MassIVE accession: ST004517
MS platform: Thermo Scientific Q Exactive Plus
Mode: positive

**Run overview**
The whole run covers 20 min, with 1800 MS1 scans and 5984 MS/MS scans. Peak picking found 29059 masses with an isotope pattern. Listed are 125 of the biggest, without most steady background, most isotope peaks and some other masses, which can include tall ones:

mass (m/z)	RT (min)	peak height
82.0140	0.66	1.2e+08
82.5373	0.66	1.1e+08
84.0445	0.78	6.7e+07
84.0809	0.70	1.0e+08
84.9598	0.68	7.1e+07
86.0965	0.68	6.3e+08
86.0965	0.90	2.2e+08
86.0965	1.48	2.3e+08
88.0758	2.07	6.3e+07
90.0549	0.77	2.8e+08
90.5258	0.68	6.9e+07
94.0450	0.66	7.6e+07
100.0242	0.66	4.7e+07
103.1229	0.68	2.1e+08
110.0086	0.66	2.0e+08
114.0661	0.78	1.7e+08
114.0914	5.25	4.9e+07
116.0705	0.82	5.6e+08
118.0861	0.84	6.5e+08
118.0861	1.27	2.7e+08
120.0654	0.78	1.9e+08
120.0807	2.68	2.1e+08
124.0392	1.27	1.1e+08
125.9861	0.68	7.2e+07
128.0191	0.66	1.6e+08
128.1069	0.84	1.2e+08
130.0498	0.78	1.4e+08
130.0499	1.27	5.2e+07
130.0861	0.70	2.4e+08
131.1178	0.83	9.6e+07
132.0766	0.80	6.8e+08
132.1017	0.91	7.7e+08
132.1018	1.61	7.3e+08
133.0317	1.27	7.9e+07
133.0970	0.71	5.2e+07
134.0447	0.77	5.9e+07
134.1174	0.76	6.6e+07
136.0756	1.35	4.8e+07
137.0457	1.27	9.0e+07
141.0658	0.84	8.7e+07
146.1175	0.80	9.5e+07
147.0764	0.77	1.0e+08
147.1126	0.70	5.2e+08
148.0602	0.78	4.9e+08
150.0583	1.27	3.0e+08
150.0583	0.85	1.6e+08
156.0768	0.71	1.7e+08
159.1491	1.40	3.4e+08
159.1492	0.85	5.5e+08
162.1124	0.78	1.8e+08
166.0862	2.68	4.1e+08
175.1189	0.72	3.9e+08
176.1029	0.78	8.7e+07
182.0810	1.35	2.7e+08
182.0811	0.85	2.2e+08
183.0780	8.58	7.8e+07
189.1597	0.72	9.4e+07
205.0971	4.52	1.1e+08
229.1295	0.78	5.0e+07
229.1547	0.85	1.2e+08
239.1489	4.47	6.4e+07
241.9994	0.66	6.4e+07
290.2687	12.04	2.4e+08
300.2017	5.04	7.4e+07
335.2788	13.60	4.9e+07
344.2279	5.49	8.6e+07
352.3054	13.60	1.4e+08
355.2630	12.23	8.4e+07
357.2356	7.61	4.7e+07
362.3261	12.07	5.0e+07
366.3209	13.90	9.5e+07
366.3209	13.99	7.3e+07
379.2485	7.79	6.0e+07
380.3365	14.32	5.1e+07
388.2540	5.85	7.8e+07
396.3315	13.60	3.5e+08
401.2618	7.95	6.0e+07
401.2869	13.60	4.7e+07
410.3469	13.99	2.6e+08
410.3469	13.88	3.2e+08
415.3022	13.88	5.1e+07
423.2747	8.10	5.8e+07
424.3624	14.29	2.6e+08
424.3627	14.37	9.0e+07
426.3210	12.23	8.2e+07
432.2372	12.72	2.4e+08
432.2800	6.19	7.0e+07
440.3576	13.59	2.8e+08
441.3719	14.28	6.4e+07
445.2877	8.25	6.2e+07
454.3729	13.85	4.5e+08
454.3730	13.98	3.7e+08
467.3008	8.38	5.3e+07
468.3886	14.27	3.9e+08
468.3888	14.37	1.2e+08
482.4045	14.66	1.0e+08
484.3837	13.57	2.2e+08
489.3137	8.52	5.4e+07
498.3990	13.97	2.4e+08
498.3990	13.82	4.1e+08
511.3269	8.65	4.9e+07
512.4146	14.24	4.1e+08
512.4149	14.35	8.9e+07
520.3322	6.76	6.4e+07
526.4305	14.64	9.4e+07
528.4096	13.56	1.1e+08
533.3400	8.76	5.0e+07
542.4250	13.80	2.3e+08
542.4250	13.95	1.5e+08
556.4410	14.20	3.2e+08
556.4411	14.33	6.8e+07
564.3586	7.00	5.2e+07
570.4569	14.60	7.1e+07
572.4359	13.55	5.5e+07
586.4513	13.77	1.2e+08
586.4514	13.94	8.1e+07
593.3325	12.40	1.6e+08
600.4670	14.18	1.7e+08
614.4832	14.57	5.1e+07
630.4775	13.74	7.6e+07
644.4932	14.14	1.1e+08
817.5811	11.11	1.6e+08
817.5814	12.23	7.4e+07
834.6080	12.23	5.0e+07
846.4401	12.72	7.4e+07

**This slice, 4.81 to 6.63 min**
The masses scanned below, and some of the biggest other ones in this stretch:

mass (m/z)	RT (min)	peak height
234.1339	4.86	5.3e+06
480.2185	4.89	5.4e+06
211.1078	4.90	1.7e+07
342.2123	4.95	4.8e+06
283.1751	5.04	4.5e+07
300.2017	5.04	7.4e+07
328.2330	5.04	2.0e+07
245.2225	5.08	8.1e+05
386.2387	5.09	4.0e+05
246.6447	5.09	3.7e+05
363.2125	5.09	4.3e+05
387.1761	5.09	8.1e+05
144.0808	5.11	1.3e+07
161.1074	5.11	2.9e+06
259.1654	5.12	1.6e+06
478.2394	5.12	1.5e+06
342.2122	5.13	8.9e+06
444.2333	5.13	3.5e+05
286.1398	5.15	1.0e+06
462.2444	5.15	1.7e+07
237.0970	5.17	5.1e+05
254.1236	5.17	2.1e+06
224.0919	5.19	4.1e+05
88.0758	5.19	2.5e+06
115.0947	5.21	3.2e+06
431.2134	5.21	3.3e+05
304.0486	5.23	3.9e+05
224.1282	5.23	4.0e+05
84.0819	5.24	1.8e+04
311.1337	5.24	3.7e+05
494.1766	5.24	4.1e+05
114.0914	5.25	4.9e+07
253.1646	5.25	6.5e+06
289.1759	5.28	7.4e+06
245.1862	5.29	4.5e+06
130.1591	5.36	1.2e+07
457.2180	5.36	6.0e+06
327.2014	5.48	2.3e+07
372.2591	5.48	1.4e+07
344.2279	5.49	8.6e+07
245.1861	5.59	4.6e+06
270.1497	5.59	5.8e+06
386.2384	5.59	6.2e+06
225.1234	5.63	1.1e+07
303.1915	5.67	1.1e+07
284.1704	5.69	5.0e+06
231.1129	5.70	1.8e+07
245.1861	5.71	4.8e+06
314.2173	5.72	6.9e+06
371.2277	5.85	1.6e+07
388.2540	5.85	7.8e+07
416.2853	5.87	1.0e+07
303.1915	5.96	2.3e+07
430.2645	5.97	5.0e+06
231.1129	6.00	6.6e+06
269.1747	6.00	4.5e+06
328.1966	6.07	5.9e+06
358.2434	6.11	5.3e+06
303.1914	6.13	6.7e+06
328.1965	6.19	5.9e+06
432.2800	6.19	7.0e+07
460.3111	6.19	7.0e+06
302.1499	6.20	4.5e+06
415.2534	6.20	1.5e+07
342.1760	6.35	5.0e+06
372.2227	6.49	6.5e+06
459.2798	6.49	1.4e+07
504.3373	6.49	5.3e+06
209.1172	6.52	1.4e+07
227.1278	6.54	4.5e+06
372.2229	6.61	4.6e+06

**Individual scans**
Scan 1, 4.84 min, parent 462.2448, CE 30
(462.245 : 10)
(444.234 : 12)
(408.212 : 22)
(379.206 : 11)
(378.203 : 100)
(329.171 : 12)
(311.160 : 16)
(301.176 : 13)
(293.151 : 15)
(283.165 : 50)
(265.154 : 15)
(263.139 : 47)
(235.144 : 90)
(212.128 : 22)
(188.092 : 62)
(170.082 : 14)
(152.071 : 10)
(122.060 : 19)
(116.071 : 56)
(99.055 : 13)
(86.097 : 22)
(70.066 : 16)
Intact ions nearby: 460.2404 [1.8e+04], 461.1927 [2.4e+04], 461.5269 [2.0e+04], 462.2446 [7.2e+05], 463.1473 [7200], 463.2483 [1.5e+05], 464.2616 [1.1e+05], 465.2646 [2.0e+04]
Likely formula C20H35N3O9 ([M+H]+, ion C20H36N3O9+). Estimated probability 0.87.
Candidates for C20H35N3O9 [M+H]+, with the chance of each:
  CC(C)CC(NC(=O)C(C)NCC(=O)C(O)C(O)C(O)CO)C(=O)N1CCCC1C(=O)O (in silico) (7%)
  CCC(C)C(NC(=O)C(C)NCC(=O)C(O)C(O)C(O)CO)C(=O)N1CCCC1C(=O)O (in silico) (5%)
  other (88%)
Peak assignments:
  70.066 C4H8N+
  86.097 C5H12N+
  99.055 C4H7N2O+
  116.071 C5H10NO2+
  122.060 C7H8NO+
  152.071 C8H10NO2+
  170.082 C8H12NO3+
  188.092 C8H14NO4+
  212.128 C11H18NO3+
  235.144 C13H19N2O2+
  265.154 C14H21N2O3+
  283.165 C14H23N2O4+
  301.176 C14H25N2O5+
  311.160 C15H23N2O5+
  329.171 C15H25N2O6+
  378.203 C19H28N3O5+
  408.212 C20H30N3O6+ (loss of 3 H2O)
  444.234 C20H34N3O8+ (loss of H2O)
  462.245 C20H36N3O9+ (precursor)

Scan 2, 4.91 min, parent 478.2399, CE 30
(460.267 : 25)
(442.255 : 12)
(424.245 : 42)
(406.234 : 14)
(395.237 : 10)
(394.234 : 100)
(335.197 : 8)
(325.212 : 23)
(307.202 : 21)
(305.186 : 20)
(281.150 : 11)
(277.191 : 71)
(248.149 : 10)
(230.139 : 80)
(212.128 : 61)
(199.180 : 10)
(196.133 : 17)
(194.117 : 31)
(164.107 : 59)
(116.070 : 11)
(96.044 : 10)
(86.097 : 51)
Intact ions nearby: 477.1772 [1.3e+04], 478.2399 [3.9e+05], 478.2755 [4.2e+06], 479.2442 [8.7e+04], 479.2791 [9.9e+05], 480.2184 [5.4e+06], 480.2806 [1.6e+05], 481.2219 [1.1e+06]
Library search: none. No confident formula. Fragments with one fitting formula: 164.107 C10H14NO+, 116.070 C5H10NO2+, 96.044 C5H6NO+, 86.097 C5H12N+. Often a marker: 86.097 (leucine or isoleucine immonium); isomers are possible. The spectrum may be mixed.

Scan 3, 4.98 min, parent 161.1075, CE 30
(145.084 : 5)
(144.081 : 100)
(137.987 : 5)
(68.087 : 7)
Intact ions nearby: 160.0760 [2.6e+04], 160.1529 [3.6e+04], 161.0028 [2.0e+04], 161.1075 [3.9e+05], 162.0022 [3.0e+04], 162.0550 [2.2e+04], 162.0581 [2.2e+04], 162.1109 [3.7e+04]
[M+H]+ of C10H12N2; best candidate, uncertain: Tryptamine, NCCc1c[nH]c2ccccc12. Estimated probability 0.67. Class: Indoles and derivatives.
Candidates for C10H12N2 [M+H]+, with the chance of each:
  Tryptamine, NCCc1c[nH]c2ccccc12 (67%)
  other (33%)
Peak assignments:
  144.081 C10H10N+ (loss of NH3)

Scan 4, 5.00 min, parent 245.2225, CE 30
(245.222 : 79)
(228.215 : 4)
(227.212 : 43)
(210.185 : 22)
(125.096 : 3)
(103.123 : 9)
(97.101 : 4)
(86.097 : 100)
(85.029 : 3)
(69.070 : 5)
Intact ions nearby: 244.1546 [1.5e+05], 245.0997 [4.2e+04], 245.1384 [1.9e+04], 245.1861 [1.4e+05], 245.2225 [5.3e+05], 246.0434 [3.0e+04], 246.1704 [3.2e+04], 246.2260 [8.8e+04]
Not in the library, but it fragments like 3-hydroxylauroyl cadaverine (CCCCCCCCCC(O)CC(=O)NCCCCCN) offset by -56.0626 = -C4H8. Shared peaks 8, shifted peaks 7. Ion C13H29N2O2+, neutral C13H28N2O2. Likely change: C4H8 fewer (shorter chain). The link is tentative.
Peak assignments:
  69.070 C5H9+
  86.097 C5H12N+
  97.101 C7H13+
  103.123 C5H15N2+
  125.096 C8H13O+
  210.185 C13H24NO+ (loss of H2O + NH3)
  227.212 C13H27N2O+ (loss of H2O)
  245.222 C13H29N2O2+ (precursor)

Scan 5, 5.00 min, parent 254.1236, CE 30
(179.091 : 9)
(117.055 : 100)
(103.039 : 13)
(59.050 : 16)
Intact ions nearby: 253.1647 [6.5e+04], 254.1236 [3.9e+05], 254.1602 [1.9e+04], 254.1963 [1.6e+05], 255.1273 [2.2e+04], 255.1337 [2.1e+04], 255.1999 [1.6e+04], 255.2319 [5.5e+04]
Likely formula C9H16O7 ([M+NH4]+, ion C9H20NO7+). Estimated probability 0.98. Class: Carboxylic acids and derivatives.
Peak assignments:
  59.050 C3H7O+
  103.039 C4H7O3+
  117.055 C5H9O3+
  179.091 C7H15O5+ (loss of C2H5NO2)

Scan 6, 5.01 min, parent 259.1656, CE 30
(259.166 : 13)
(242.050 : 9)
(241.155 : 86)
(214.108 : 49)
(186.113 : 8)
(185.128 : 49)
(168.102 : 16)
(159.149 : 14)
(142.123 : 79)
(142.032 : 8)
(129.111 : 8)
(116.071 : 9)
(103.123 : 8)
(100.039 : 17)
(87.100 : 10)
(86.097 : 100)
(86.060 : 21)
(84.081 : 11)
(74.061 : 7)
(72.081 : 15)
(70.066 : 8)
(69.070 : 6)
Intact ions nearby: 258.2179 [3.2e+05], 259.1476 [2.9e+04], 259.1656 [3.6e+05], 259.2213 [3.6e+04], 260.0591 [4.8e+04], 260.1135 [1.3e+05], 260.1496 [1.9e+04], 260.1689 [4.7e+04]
Likely formula C12H22N2O4 ([M+H]+, ion C12H23N2O4+). Estimated probability 0.95. Class: Carboxylic acids and derivatives.
Candidates for C12H22N2O4 [M+H]+, with the chance of each:
  CCC(=O)NCCCCCNC(=O)CCC(=O)O (in silico) (19%)
  other (81%)
Peak assignments:
  69.070 C5H9+
  70.066 C4H8N+
  72.081 C4H10N+
  74.061 C3H8NO+
  84.081 C5H10N+
  86.060 C4H8NO+
  86.097 C5H12N+
  100.039 C4H6NO2+
  103.123 C5H15N2+
  116.071 C5H10NO2+
  142.123 C8H16NO+
  159.149 C8H19N2O+
  168.102 C9H14NO2+ (loss of C3H9NO2)
  185.128 C9H17N2O2+ (loss of C3H6O2)
  186.113 C9H16NO3+ (loss of C3H7NO)
  214.108 C10H16NO4+ (loss of C2H7N)
  241.155 C12H21N2O3+ (loss of H2O)
  259.166 C12H23N2O4+ (precursor)

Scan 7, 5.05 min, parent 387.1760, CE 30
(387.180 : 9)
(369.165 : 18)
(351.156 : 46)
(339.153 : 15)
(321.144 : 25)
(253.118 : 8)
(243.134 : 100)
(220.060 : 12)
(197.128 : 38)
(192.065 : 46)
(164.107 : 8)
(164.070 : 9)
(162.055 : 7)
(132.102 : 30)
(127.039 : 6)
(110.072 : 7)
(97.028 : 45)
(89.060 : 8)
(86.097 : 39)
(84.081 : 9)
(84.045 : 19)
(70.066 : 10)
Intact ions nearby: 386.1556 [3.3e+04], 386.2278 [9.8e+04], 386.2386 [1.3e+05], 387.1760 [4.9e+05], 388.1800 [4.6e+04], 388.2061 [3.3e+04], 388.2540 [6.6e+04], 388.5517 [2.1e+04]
Best ion formula, uncertain: C17H27N2O8+. Estimated probability 0.64.
Peak assignments:
  70.066 C4H8N+
  84.045 C4H6NO+
  84.081 C5H10N+
  86.097 C5H12N+
  89.060 C4H9O2+
  97.028 C5H5O2+
  127.039 C6H7O3+
  132.102 C6H14NO2+
  162.055 C9H8NO2+
  164.070 C9H10NO2+
  164.107 C10H14NO+
  192.065 C10H10NO3+
  197.128 C10H17N2O2+
  243.134 C11H19N2O4+
  253.118 C12H17N2O4+
  321.144 C16H21N2O5+
  351.156 C17H23N2O6+ (loss of 2 H2O)
  369.165 C17H25N2O7+ (loss of H2O)
  387.180 C17H27N2O8+ (precursor)

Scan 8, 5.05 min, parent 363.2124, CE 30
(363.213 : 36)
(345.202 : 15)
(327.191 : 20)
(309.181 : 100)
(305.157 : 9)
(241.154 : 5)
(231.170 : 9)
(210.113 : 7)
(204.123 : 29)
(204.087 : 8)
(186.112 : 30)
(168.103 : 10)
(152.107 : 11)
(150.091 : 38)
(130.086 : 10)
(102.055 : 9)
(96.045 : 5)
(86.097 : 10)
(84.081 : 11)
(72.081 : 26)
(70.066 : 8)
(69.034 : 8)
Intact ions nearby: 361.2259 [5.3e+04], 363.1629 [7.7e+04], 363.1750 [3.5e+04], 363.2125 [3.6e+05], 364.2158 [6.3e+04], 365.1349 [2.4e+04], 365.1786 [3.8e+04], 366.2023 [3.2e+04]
Likely formula C16H30N2O7 ([M+H]+, ion C16H31N2O7+). Estimated probability 0.72.
Peak assignments:
  69.034 C4H5O+
  70.066 C4H8N+
  72.081 C4H10N+
  84.081 C5H10N+
  86.097 C5H12N+
  96.045 C5H6NO+
  102.055 C4H8NO2+
  130.086 C6H12NO2+
  150.091 C9H12NO+
  152.107 C9H14NO+
  168.103 C9H14NO2+
  186.112 C9H16NO3+
  204.087 C8H14NO5+
  204.123 C9H18NO4+
  231.170 C11H23N2O3+
  241.154 C12H21N2O3+
  309.181 C16H25N2O4+ (loss of 3 H2O)
  327.191 C16H27N2O5+ (loss of 2 H2O)
  345.202 C16H29N2O6+ (loss of H2O)
  363.213 C16H31N2O7+ (precursor)

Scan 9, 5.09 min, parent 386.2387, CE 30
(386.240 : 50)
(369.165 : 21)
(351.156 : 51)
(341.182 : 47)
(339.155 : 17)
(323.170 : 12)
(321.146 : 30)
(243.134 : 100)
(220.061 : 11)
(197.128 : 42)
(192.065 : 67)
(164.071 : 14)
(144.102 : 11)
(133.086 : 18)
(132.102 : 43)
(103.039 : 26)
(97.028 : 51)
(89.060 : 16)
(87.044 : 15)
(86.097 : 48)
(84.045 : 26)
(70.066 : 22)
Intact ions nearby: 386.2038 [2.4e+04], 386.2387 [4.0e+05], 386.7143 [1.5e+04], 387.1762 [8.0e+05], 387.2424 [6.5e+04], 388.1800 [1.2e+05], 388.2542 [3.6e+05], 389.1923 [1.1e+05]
The ion is C16H36NO9+. This scan alone may not settle the call. Estimated probability 0.95.
Peak assignments:
  87.044 C4H7O2+
  89.060 C4H9O2+
  97.028 C5H5O2+
  103.039 C4H7O3+
  164.071 C9H10NO2+
  192.065 C10H10NO3+
  323.170 C14H27O8+
  341.182 C14H29O9+ (loss of C2H7N)
  386.240 C16H36NO9+ (precursor)

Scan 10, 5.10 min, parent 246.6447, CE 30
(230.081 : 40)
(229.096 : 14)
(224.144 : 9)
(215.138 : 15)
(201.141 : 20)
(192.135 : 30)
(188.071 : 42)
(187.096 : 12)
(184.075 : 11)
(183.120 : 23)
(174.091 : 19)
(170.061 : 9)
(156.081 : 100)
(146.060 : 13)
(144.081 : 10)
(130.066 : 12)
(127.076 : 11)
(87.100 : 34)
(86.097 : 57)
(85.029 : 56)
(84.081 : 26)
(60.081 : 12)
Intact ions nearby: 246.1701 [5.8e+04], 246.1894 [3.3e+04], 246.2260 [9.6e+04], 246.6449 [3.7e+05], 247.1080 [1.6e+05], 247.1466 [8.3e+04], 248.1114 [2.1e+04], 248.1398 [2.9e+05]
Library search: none. No confident formula. The spectrum may be mixed.

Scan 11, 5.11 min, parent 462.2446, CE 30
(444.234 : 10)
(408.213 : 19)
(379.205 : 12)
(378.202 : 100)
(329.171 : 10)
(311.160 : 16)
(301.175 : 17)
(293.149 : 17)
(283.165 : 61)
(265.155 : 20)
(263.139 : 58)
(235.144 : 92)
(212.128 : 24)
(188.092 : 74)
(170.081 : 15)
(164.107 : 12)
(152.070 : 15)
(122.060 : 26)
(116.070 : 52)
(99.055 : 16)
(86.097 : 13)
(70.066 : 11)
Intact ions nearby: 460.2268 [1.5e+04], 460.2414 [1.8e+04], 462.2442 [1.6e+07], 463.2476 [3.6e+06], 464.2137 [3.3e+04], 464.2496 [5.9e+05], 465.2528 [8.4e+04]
Likely formula C20H35N3O9 ([M+H]+, ion C20H36N3O9+). Estimated probability 0.88.
Candidates for C20H35N3O9 [M+H]+, with the chance of each:
  CC(C)CC(NC(=O)C(C)NCC(=O)C(O)C(O)C(O)CO)C(=O)N1CCCC1C(=O)O (in silico) (7%)
  CCC(C)C(NC(=O)C(C)NCC(=O)C(O)C(O)C(O)CO)C(=O)N1CCCC1C(=O)O (in silico) (5%)
  other (88%)
Peak assignments:
  70.066 C4H8N+
  86.097 C5H12N+
  99.055 C4H7N2O+
  116.070 C5H10NO2+
  122.060 C7H8NO+
  152.070 C8H10NO2+
  164.107 C10H14NO+
  170.081 C8H12NO3+
  188.092 C8H14NO4+
  212.128 C11H18NO3+
  235.144 C13H19N2O2+
  265.155 C14H21N2O3+
  283.165 C14H23N2O4+
  301.175 C14H25N2O5+
  311.160 C15H23N2O5+
  329.171 C15H25N2O6+
  378.202 C19H28N3O5+
  408.213 C20H30N3O6+ (loss of 3 H2O)
  444.234 C20H34N3O8+ (loss of H2O)

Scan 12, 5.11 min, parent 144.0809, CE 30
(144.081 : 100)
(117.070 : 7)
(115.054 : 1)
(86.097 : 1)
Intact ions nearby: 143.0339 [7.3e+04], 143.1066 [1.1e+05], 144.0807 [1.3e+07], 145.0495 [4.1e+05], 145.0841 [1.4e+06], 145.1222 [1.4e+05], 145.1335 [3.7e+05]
Appears at about the same time as scan 3, and the two masses fit one molecule, C10H12N2, as [M+H]+ there and [M+H-NH3]+ here. That would make the ion C10H10N+.
Peak assignments:
  115.054 C9H7+ (loss of CH3N)
  117.070 C9H9+ (loss of HCN)
  144.081 C10H10N+ (precursor)

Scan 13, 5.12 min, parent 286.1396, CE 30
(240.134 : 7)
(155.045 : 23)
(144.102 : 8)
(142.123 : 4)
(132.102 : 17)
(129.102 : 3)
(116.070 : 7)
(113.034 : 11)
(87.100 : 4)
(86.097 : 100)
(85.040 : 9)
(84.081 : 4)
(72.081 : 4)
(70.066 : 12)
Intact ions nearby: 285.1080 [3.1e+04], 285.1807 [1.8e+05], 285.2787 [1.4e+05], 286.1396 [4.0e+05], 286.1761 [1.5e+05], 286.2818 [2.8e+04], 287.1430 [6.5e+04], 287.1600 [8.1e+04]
Likely formula C12H19N3O5 ([M+H]+, ion C12H20N3O5+). Estimated probability 0.91. Class: Carboxylic acids and derivatives.
Candidates for C12H19N3O5 [M+H]+, with the chance of each:
  CC(C)CC(NC(=O)CCC1NC(=O)NC1=O)C(=O)O (26%)
  other (74%)
Peak assignments:
  70.066 C4H8N+
  84.081 C5H10N+
  85.040 C3H5N2O+
  86.097 C5H12N+
  113.034 C4H5N2O2+
  116.070 C5H10NO2+
  132.102 C6H14NO2+
  144.102 C7H14NO2+
  155.045 C6H7N2O3+
  240.134 C11H18N3O3+ (loss of CH2O2)

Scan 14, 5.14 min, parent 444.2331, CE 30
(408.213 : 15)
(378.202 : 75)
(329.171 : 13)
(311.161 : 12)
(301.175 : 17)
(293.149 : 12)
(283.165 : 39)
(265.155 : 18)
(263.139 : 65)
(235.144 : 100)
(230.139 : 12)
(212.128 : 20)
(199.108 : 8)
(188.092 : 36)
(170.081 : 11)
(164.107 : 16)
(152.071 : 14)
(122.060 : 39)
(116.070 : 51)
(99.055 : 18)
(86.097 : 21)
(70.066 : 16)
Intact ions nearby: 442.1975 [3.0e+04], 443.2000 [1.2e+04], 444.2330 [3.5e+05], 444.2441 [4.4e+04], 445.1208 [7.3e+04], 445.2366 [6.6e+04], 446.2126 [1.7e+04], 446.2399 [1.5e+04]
This mass peaks at the same time as that of scan 1, and together they fit one molecule, C20H35N3O9, as [M+H]+ there and [M+H-H2O]+ here. The ion is then C20H34N3O8+.
Peak assignments:
  70.066 C4H8N+
  86.097 C5H12N+
  99.055 C4H7N2O+
  116.070 C5H10NO2+
  122.060 C7H8NO+
  152.071 C8H10NO2+
  164.107 C10H14NO+
  170.081 C8H12NO3+
  188.092 C8H14NO4+
  199.108 C9H15N2O3+
  212.128 C11H18NO3+
  230.139 C11H20NO4+
  235.144 C13H19N2O2+
  263.139 C14H19N2O3+
  265.155 C14H21N2O3+
  283.165 C14H23N2O4+
  293.149 C15H21N2O4+
  301.175 C14H25N2O5+
  311.161 C15H23N2O5+
  329.171 C15H25N2O6+
  378.202 C19H28N3O5+
  408.213 C20H30N3O6+ (loss of 2 H2O)

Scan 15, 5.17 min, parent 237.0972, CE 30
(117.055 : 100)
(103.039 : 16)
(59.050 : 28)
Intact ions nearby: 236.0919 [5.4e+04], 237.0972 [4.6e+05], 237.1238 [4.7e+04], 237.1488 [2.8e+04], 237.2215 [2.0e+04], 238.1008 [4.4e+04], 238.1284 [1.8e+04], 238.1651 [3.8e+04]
Comes out with scan 5, and the two masses fit one molecule, C9H16O7, as [M+NH4]+ there and [M+H]+ here. The ion is then C9H17O7+.
Peak assignments:
  59.050 C3H7O+
  103.039 C4H7O3+
  117.055 C5H9O3+

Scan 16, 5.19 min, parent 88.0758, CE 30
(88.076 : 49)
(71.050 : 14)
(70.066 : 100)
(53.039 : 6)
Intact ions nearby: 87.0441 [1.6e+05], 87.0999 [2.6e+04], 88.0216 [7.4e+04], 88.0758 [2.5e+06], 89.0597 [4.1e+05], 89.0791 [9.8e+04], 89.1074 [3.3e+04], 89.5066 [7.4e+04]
The ion is C4H10NO+. Possibly formed in the source. Estimated probability 1.00.
Peak assignments:
  53.039 C4H5+ (loss of H2O + NH3)
  70.066 C4H8N+ (loss of H2O)
  71.050 C4H7O+ (loss of NH3)
  88.076 C4H10NO+ (precursor)

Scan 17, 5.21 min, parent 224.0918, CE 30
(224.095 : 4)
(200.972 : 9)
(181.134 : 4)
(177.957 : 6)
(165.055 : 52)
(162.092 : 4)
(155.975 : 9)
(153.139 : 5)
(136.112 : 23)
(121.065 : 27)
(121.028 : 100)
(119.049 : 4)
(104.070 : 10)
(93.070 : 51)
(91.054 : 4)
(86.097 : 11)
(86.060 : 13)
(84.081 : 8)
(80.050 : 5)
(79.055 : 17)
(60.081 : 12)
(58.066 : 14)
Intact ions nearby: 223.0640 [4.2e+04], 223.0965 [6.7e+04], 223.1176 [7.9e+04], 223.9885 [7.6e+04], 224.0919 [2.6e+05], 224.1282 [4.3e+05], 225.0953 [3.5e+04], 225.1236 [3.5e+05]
Best ion formula, uncertain: C11H14NO4+. Estimated probability 0.85. The spectrum may be mixed.
Peak assignments:
  58.066 C3H8N+
  60.081 C3H10N+
  79.055 C6H7+
  80.050 C5H6N+
  84.081 C5H10N+
  86.060 C4H8NO+
  91.054 C7H7+
  93.070 C7H9+
  104.070 C4H10NO2+
  121.028 C7H5O2+
  121.065 C8H9O+
  136.112 C9H14N+ (loss of C2O4)
  165.055 C9H9O3+ (loss of C2H5NO)

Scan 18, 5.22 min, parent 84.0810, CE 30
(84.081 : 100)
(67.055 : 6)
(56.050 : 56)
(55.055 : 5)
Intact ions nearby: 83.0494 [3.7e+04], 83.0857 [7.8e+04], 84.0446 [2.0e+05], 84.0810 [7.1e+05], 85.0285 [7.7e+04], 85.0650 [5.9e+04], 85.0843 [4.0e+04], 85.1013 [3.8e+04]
The ion is C5H10N+. Possibly formed in the source. Estimated probability 1.00.
Peak assignments:
  55.055 C4H7+ (loss of CH3N)
  56.050 C3H6N+ (loss of C2H4)
  67.055 C5H7+ (loss of NH3)
  84.081 C5H10N+ (precursor)

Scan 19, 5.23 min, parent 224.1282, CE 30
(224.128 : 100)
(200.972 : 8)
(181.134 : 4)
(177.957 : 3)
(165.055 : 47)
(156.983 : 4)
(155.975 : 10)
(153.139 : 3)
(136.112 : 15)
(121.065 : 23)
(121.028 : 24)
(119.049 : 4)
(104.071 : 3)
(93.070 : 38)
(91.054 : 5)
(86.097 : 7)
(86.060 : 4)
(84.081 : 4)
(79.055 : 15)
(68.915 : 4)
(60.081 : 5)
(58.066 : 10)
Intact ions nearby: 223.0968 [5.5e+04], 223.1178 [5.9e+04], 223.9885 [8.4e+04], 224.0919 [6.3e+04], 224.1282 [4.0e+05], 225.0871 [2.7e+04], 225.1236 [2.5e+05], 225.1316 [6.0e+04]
The ion is C12H18NO3+. Estimated probability 1.00.
Peak assignments:
  58.066 C3H8N+
  60.081 C3H10N+
  79.055 C6H7+
  84.081 C5H10N+
  86.060 C4H8NO+
  86.097 C5H12N+
  91.054 C7H7+
  93.070 C7H9+
  104.071 C4H10NO2+
  119.049 C8H7O+
  121.028 C7H5O2+
  121.065 C8H9O+
  136.112 C9H14N+ (loss of C3H4O3)
  165.055 C9H9O3+ (loss of C3H9N)
  224.128 C12H18NO3+ (precursor)

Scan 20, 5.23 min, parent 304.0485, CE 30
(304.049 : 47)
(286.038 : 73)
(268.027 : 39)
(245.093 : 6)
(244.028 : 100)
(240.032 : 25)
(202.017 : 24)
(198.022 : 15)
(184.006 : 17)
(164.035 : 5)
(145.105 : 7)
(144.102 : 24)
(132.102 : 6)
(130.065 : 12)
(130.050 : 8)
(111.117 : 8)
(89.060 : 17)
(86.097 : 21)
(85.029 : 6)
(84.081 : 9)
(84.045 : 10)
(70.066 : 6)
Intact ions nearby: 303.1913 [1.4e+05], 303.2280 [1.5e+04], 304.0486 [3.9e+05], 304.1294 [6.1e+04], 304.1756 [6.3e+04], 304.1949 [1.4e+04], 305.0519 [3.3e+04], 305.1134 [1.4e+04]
Likely formula C11H13NO7S ([M+H]+, ion C11H14NO7S+). Estimated probability 0.72.
Peak assignments:
  70.066 C4H8N+
  84.045 C4H6NO+
  84.081 C5H10N+
  85.029 C4H5O2+
  89.060 C4H9O2+
  130.050 C5H8NO3+
  130.065 C9H8N+
  164.035 C8H6NO3+
  184.006 C7H6NO3S+
  198.022 C8H8NO3S+
  202.017 C7H8NO4S+
  240.032 C10H10NO4S+ (loss of CH2O2 + H2O)
  244.028 C9H10NO5S+ (loss of C2H4O2)
  268.027 C11H10NO5S+ (loss of 2 H2O)
  286.038 C11H12NO6S+ (loss of H2O)
  304.049 C11H14NO7S+ (precursor)

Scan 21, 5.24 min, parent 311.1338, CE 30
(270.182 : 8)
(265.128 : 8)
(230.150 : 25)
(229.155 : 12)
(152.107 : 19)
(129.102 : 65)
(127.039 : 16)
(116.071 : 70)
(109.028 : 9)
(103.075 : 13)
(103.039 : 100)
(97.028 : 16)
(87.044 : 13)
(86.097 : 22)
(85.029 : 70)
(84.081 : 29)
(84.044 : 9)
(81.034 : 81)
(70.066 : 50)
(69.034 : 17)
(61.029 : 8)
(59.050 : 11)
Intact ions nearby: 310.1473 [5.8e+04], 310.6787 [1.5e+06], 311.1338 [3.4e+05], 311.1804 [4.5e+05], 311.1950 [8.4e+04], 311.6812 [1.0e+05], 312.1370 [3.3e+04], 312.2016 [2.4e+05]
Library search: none. Candidate ion formulas, none certain: C13H19N4O5+ 0.24. Fragments with one fitting formula: 152.107 C9H14NO+, 129.102 C6H13N2O+, 116.071 C5H10NO2+, 109.028 C6H5O2+, 103.075 C5H11O2+, 103.039 C4H7O3+, 97.028 C5H5O2+, 87.044 C4H7O2+, 86.097 C5H12N+, 85.029 C4H5O2+, 84.081 C5H10N+, 84.044 C4H6NO+, 81.034 C5H5O+, 70.066 C4H8N+, 69.034 C4H5O+, 61.029 C2H5O2+, 59.050 C3H7O+. Often a marker: 86.097 (leucine or isoleucine immonium), 84.081 (lysine or pipecolate immonium), 70.066 (proline immonium); isomers are possible. The spectrum may be mixed.

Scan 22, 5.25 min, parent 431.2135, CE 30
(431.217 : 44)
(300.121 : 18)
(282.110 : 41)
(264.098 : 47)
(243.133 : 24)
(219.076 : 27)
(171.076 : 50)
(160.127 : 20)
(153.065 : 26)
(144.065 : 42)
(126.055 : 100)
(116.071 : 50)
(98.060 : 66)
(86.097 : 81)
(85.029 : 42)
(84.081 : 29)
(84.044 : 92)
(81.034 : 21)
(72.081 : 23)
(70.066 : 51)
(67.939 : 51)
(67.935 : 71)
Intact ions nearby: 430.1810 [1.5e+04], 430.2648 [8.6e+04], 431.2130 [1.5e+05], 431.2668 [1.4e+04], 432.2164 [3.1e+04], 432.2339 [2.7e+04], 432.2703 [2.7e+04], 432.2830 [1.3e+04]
Likely formula C18H30N4O8 ([M+H]+, ion C18H31N4O8+). This scan alone may not settle the call. Estimated probability 0.92.
Candidates for C18H30N4O8 [M+H]+, with the chance of each:
  CC(C)CC(NC(=O)C(CC(=O)O)NC(=O)C(N)CO)C(=O)N1CCCC1C(=O)O (in silico) (4%)
  CC(C)CC(NC(=O)C(CO)NC(=O)C(N)CC(=O)O)C(=O)N1CCCC1C(=O)O (in silico) (4%)
  CCC(C)C(NC(=O)C(CO)NC(=O)C(N)CC(=O)O)C(=O)N1CCCC1C(=O)O (in silico) (3%)
  CCC(C)C(NC(=O)C(CC(=O)O)NC(=O)C(N)CO)C(=O)N1CCCC1C(=O)O (in silico) (3%)
  other (86%)
Peak assignments:
  70.066 C4H8N+
  72.081 C4H10N+
  81.034 C5H5O+
  84.044 C4H6NO+
  84.081 C5H10N+
  85.029 C4H5O2+
  86.097 C5H12N+
  98.060 C5H8NO+
  116.071 C5H10NO2+
  126.055 C6H8NO2+
  144.065 C6H10NO3+
  153.065 C7H9N2O2+
  171.076 C7H11N2O3+
  219.076 C11H11N2O3+
  243.133 C11H19N2O4+
  431.217 C18H31N4O8+ (precursor)

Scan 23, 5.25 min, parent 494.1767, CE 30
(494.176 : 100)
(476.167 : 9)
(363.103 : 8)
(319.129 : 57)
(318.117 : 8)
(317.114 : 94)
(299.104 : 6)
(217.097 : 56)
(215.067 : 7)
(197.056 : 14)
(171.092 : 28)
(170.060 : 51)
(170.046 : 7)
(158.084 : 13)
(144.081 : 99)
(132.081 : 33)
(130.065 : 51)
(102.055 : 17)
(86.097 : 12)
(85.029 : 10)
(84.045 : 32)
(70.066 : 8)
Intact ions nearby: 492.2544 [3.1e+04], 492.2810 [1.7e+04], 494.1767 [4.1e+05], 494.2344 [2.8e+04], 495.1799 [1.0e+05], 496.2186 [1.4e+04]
Best ion formula, uncertain: C22H28N3O10+. This ion alone may not settle the call. Estimated probability 0.50.
Peak assignments:
  70.066 C4H8N+
  84.045 C4H6NO+
  85.029 C4H5O2+
  86.097 C5H12N+
  102.055 C4H8NO2+
  130.065 C9H8N+
  132.081 C9H10N+
  144.081 C10H10N+
  158.084 C10H10N2+•
  170.060 C11H8NO+
  171.092 C11H11N2+
  197.056 C8H9N2O4+
  215.067 C8H11N2O5+
  217.097 C12H13N2O2+
  299.104 C16H15N2O4+
  317.114 C16H17N2O5+
  319.129 C16H19N2O5+
  363.103 C13H19N2O10+
  476.167 C22H26N3O9+ (loss of H2O)
  494.176 C22H28N3O10+ (precursor)

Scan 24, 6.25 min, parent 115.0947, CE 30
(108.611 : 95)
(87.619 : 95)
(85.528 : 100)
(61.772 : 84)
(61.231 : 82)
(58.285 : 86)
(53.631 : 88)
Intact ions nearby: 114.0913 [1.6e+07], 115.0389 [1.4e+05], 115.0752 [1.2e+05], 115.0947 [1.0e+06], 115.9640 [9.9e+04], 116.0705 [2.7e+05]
Best ion formula, uncertain: C6H12NO+. What was isolated is the M+1 isotope of that ion.

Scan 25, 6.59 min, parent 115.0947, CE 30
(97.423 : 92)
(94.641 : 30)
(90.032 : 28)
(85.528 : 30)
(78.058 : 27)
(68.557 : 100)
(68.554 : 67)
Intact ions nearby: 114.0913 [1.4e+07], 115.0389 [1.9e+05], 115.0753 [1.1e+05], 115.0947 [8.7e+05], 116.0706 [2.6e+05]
Best ion formula, uncertain: C6H12NO+. What was isolated is the M+1 isotope of that ion.

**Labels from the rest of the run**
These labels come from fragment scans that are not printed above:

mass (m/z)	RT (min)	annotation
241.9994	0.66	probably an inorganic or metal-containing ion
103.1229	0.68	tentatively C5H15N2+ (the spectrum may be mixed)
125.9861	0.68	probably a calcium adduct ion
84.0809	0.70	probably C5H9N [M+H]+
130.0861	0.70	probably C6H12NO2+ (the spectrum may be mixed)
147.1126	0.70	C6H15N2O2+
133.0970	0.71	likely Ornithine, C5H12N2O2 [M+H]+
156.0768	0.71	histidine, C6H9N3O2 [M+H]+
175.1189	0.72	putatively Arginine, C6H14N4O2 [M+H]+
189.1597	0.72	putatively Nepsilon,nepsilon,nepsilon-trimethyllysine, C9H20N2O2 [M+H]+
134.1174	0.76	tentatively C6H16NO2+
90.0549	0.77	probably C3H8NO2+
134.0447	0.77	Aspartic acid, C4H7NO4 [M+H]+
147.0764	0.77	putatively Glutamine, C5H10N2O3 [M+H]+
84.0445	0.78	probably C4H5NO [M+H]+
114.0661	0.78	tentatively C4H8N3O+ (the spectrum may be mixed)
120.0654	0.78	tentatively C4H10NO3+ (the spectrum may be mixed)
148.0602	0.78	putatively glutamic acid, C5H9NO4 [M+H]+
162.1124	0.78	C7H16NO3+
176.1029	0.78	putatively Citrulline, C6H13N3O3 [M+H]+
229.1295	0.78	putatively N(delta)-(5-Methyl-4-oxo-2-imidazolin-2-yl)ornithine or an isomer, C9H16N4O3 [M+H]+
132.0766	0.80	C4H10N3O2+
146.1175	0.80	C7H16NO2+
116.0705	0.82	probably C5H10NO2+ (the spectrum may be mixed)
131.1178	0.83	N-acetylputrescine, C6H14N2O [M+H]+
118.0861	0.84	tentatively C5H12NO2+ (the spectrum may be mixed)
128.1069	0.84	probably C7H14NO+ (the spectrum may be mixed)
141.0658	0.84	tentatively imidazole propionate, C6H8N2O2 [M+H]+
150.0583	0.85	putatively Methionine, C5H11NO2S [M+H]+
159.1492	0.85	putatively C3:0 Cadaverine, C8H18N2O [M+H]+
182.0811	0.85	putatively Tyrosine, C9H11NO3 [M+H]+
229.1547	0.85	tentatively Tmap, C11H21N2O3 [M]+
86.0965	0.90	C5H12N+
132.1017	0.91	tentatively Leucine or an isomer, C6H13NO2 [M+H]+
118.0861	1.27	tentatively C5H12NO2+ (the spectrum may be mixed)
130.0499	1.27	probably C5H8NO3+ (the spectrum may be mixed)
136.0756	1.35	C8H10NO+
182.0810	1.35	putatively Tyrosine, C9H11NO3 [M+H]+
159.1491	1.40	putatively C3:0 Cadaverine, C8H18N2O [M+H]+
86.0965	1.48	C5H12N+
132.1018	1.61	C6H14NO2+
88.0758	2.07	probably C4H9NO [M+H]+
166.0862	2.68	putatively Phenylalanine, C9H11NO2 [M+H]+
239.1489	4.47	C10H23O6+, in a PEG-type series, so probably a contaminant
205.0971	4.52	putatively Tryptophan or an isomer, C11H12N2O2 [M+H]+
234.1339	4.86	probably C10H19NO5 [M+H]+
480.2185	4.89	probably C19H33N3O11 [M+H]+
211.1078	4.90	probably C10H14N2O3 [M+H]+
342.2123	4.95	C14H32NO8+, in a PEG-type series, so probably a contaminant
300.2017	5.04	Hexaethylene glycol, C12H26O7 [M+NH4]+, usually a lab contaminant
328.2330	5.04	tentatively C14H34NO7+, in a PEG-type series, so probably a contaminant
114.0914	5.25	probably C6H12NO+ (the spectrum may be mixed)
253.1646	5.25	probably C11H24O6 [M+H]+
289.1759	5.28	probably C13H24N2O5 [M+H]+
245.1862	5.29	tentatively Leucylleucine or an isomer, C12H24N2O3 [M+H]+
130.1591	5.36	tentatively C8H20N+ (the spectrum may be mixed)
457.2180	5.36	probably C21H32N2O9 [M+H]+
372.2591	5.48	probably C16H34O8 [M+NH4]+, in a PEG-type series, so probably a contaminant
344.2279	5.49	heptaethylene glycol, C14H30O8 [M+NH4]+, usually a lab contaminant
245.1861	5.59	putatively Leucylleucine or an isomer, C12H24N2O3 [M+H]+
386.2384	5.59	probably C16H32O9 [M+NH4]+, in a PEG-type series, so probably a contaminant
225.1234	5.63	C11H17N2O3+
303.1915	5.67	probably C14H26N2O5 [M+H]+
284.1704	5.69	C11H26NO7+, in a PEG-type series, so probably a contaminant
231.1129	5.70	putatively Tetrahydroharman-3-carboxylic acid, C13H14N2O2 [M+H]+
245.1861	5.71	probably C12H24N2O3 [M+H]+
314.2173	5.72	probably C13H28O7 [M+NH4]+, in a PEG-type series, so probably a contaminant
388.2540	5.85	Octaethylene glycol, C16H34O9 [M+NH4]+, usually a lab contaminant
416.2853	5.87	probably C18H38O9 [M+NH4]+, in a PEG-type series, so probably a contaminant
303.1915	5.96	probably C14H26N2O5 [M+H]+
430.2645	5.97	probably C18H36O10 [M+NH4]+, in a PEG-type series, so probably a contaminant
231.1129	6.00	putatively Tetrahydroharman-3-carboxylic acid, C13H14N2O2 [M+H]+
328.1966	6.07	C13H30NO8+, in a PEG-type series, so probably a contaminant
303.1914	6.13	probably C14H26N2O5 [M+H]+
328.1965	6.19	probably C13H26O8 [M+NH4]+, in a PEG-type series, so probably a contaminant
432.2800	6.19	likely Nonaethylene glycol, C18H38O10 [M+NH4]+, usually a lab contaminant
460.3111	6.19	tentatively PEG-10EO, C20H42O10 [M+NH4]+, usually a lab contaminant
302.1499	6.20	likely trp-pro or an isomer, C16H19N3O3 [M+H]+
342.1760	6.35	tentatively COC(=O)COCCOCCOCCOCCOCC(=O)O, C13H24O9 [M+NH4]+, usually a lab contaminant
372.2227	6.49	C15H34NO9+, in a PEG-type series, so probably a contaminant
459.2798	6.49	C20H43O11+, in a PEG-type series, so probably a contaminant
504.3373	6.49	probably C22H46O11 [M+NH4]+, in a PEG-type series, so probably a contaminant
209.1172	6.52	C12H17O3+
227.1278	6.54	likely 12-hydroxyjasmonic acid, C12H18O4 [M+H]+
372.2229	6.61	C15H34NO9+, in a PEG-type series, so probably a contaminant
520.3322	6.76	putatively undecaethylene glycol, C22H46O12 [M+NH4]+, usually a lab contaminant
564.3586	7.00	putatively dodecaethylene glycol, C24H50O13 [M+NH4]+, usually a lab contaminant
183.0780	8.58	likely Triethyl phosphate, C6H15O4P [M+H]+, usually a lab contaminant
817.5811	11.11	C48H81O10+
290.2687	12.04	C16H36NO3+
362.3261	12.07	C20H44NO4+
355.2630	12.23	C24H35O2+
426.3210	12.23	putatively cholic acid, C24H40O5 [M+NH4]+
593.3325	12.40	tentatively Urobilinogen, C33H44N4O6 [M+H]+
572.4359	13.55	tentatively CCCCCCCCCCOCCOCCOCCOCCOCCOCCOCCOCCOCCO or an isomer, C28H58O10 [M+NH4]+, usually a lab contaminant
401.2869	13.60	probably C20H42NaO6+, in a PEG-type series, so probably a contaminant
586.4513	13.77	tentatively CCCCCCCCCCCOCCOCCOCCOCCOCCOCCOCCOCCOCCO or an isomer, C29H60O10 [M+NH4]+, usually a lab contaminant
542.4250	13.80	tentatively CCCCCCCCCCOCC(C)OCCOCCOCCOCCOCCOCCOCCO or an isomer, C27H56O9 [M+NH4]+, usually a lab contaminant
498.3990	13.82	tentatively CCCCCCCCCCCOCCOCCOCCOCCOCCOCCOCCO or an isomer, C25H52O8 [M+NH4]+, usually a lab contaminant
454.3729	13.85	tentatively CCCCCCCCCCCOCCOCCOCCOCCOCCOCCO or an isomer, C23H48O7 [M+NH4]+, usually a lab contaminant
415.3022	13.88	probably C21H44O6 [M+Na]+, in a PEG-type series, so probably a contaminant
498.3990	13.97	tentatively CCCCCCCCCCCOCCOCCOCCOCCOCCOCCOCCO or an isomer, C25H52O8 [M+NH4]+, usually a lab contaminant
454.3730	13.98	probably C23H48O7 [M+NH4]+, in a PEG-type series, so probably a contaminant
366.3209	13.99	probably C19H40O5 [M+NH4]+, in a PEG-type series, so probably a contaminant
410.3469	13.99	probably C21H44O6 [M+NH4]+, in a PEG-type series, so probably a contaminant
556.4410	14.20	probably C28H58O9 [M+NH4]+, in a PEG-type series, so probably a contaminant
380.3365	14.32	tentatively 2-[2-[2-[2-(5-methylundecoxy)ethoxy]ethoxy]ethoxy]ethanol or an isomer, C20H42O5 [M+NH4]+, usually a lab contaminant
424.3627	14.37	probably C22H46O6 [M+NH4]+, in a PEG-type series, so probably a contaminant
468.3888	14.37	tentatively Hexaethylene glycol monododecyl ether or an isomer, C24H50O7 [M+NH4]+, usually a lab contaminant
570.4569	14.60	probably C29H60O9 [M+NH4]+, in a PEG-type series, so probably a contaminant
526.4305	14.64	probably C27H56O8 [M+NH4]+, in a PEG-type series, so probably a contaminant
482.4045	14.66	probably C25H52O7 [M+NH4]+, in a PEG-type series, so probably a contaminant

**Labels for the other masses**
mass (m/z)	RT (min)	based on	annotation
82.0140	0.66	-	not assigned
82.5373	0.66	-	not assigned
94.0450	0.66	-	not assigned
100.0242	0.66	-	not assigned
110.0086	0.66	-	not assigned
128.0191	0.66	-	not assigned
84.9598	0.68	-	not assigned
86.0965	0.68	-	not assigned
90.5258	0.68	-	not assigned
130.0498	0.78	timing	probably [M+H-NH3]+ of the molecule that gives 147.0764 (putatively Glutamine)
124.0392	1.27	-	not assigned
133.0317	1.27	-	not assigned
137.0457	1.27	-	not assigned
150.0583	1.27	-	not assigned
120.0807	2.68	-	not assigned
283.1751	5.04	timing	probably [M+H]+ of the molecule that gives 300.2017 (Hexaethylene glycol), usually a lab contaminant
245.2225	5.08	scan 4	C13H29N2O2+
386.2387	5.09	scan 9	probably C16H36NO9+
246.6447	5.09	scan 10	not assigned
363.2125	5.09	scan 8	probably C16H30N2O7 [M+H]+
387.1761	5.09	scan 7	tentatively C17H27N2O8+
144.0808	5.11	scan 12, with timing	probably [M+H-NH3]+ of the molecule that gives 161.1074 (tentatively Tryptamine)
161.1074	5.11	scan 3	tentatively Tryptamine, C10H12N2 [M+H]+
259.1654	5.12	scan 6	probably C12H22N2O4 [M+H]+
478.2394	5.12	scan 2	not assigned
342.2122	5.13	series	likely a PEG-type polymer or detergent, in a series with steps of C2H4O
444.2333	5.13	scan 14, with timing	probably [M+H-H2O]+ of the molecule that gives 462.2444 (C20H35N3O9)
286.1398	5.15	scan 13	probably C12H19N3O5 [M+H]+
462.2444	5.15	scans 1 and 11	probably C20H35N3O9 [M+H]+
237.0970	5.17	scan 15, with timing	probably [M+H]+ of the molecule that gives 254.1236 (C9H16O7)
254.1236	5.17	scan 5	probably C9H16O7 [M+NH4]+
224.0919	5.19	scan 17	tentatively C11H14NO4+ (the spectrum may be mixed)
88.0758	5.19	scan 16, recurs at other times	C4H10NO+ (perhaps background, or a peak's tail)
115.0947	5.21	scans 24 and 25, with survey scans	probably an isotope peak of 114.0914
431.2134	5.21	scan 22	probably C18H30N4O8 [M+H]+
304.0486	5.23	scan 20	probably C11H13NO7S [M+H]+
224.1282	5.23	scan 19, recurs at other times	C12H18NO3+ (perhaps background, or a peak's tail)
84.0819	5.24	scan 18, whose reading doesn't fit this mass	not assigned
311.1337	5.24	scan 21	not assigned
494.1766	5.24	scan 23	tentatively C22H28N3O10+
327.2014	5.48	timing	probably [M+H]+ of the molecule that gives 344.2279 (heptaethylene glycol), usually a lab contaminant
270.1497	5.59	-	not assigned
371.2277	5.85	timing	probably [M+H]+ of the molecule that gives 388.2540 (Octaethylene glycol), usually a lab contaminant
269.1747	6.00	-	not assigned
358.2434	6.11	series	likely a PEG-type polymer or detergent, in a series with steps of C2H4O
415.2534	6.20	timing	probably [M+H]+ of the molecule that gives 432.2800 (likely Nonaethylene glycol), usually a lab contaminant
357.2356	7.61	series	likely a PEG-type polymer or detergent, in a series with steps of C2H4O
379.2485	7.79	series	likely a PEG-type polymer or detergent, in a series with steps of C2H4O
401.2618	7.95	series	likely a PEG-type polymer or detergent, in a series with steps of C2H4O
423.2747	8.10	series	likely a PEG-type polymer or detergent, in a series with steps of C2H4O
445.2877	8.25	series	likely a PEG-type polymer or detergent, in a series with steps of C2H4O
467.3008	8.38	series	likely a PEG-type polymer or detergent, in a series with steps of C2H4O
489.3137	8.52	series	likely a PEG-type polymer or detergent, in a series with steps of C2H4O
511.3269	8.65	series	likely a PEG-type polymer or detergent, in a series with steps of C2H4O
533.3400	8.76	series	likely a PEG-type polymer or detergent, in a series with steps of C2H4O
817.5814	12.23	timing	probably [2M+H]+ of the molecule that gives 426.3210 (putatively cholic acid)
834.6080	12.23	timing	probably [2M+NH4]+ of the molecule that gives 426.3210 (putatively cholic acid)
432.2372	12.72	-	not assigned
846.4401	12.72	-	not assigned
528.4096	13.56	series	likely a PEG-type polymer or detergent, in a series with steps of C2H4O
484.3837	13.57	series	likely a PEG-type polymer or detergent, in a series with steps of C2H4O
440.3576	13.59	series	likely a PEG-type polymer or detergent, in a series with steps of C2H4O
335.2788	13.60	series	likely a PEG-type polymer or detergent, in a series with steps of C2H4O
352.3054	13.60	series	likely a PEG-type polymer or detergent, in a series with steps of C2H4O
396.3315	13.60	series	likely a PEG-type polymer or detergent, in a series with steps of C2H4O
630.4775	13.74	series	likely a PEG-type polymer or detergent, in a series with steps of C2H4O
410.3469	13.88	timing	probably [M+NH4]+ of the molecule that gives 415.3022 (C21H44O6), in a PEG-type series, so probably a contaminant
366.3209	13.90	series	likely a PEG-type polymer or detergent, in a series with steps of C2H4O
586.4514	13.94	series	likely a PEG-type polymer or detergent, in a series with steps of C2H4O
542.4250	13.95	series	likely a PEG-type polymer or detergent, in a series with steps of C2H4O
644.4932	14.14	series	likely a PEG-type polymer or detergent, in a series with steps of C2H4O
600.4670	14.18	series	likely a PEG-type polymer or detergent, in a series with steps of C2H4O
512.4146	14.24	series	likely a PEG-type polymer or detergent, in a series with steps of C2H4O
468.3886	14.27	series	likely a PEG-type polymer or detergent, in a series with steps of C2H4O
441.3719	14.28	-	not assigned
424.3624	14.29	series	likely a PEG-type polymer or detergent, in a series with steps of C2H4O
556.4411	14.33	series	likely a PEG-type polymer or detergent, in a series with steps of C2H4O
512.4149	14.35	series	likely a PEG-type polymer or detergent, in a series with steps of C2H4O
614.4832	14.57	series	likely a PEG-type polymer or detergent, in a series with steps of C2H4O

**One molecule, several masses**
- At 0.77 min, 2 masses probably come from one molecule, putatively Glutamine (C5H10N2O3): 147.0764 [M+H]+ and 130.0498 [M+H-NH3]+.
- At 5.04 min, 2 masses probably come from one molecule, Hexaethylene glycol (C12H26O7), usually a lab contaminant: 300.2017 [M+NH4]+ and 283.1751 [M+H]+.
- At 5.11 min, 2 masses probably come from one molecule, tentatively Tryptamine (C10H12N2): 161.1074 [M+H]+ and 144.0808 [M+H-NH3]+.
- At 5.15 min, 2 masses probably come from one molecule, C20H35N3O9: 462.2444 [M+H]+ and 444.2333 [M+H-H2O]+.
- At 5.17 min, 2 masses probably come from one molecule, C9H16O7: 254.1236 [M+NH4]+ and 237.0970 [M+H]+.
- At 5.49 min, 2 masses probably come from one molecule, heptaethylene glycol (C14H30O8), usually a lab contaminant: 344.2279 [M+NH4]+ and 327.2014 [M+H]+.
- At 5.85 min, 2 masses probably come from one molecule, Octaethylene glycol (C16H34O9), usually a lab contaminant: 388.2540 [M+NH4]+ and 371.2277 [M+H]+.
- At 6.19 min, 2 masses probably come from one molecule, likely Nonaethylene glycol (C18H38O10), usually a lab contaminant: 432.2800 [M+NH4]+ and 415.2534 [M+H]+.
- At 12.23 min, 3 masses probably come from one molecule, putatively cholic acid (C24H40O5): 426.3210 [M+NH4]+, 817.5814 [2M+H]+ and 834.6080 [2M+NH4]+.
- At 13.88 min, 2 masses probably come from one molecule, C21H44O6, in a PEG-type series, so probably a contaminant: 415.3022 [M+Na]+ and 410.3469 [M+NH4]+.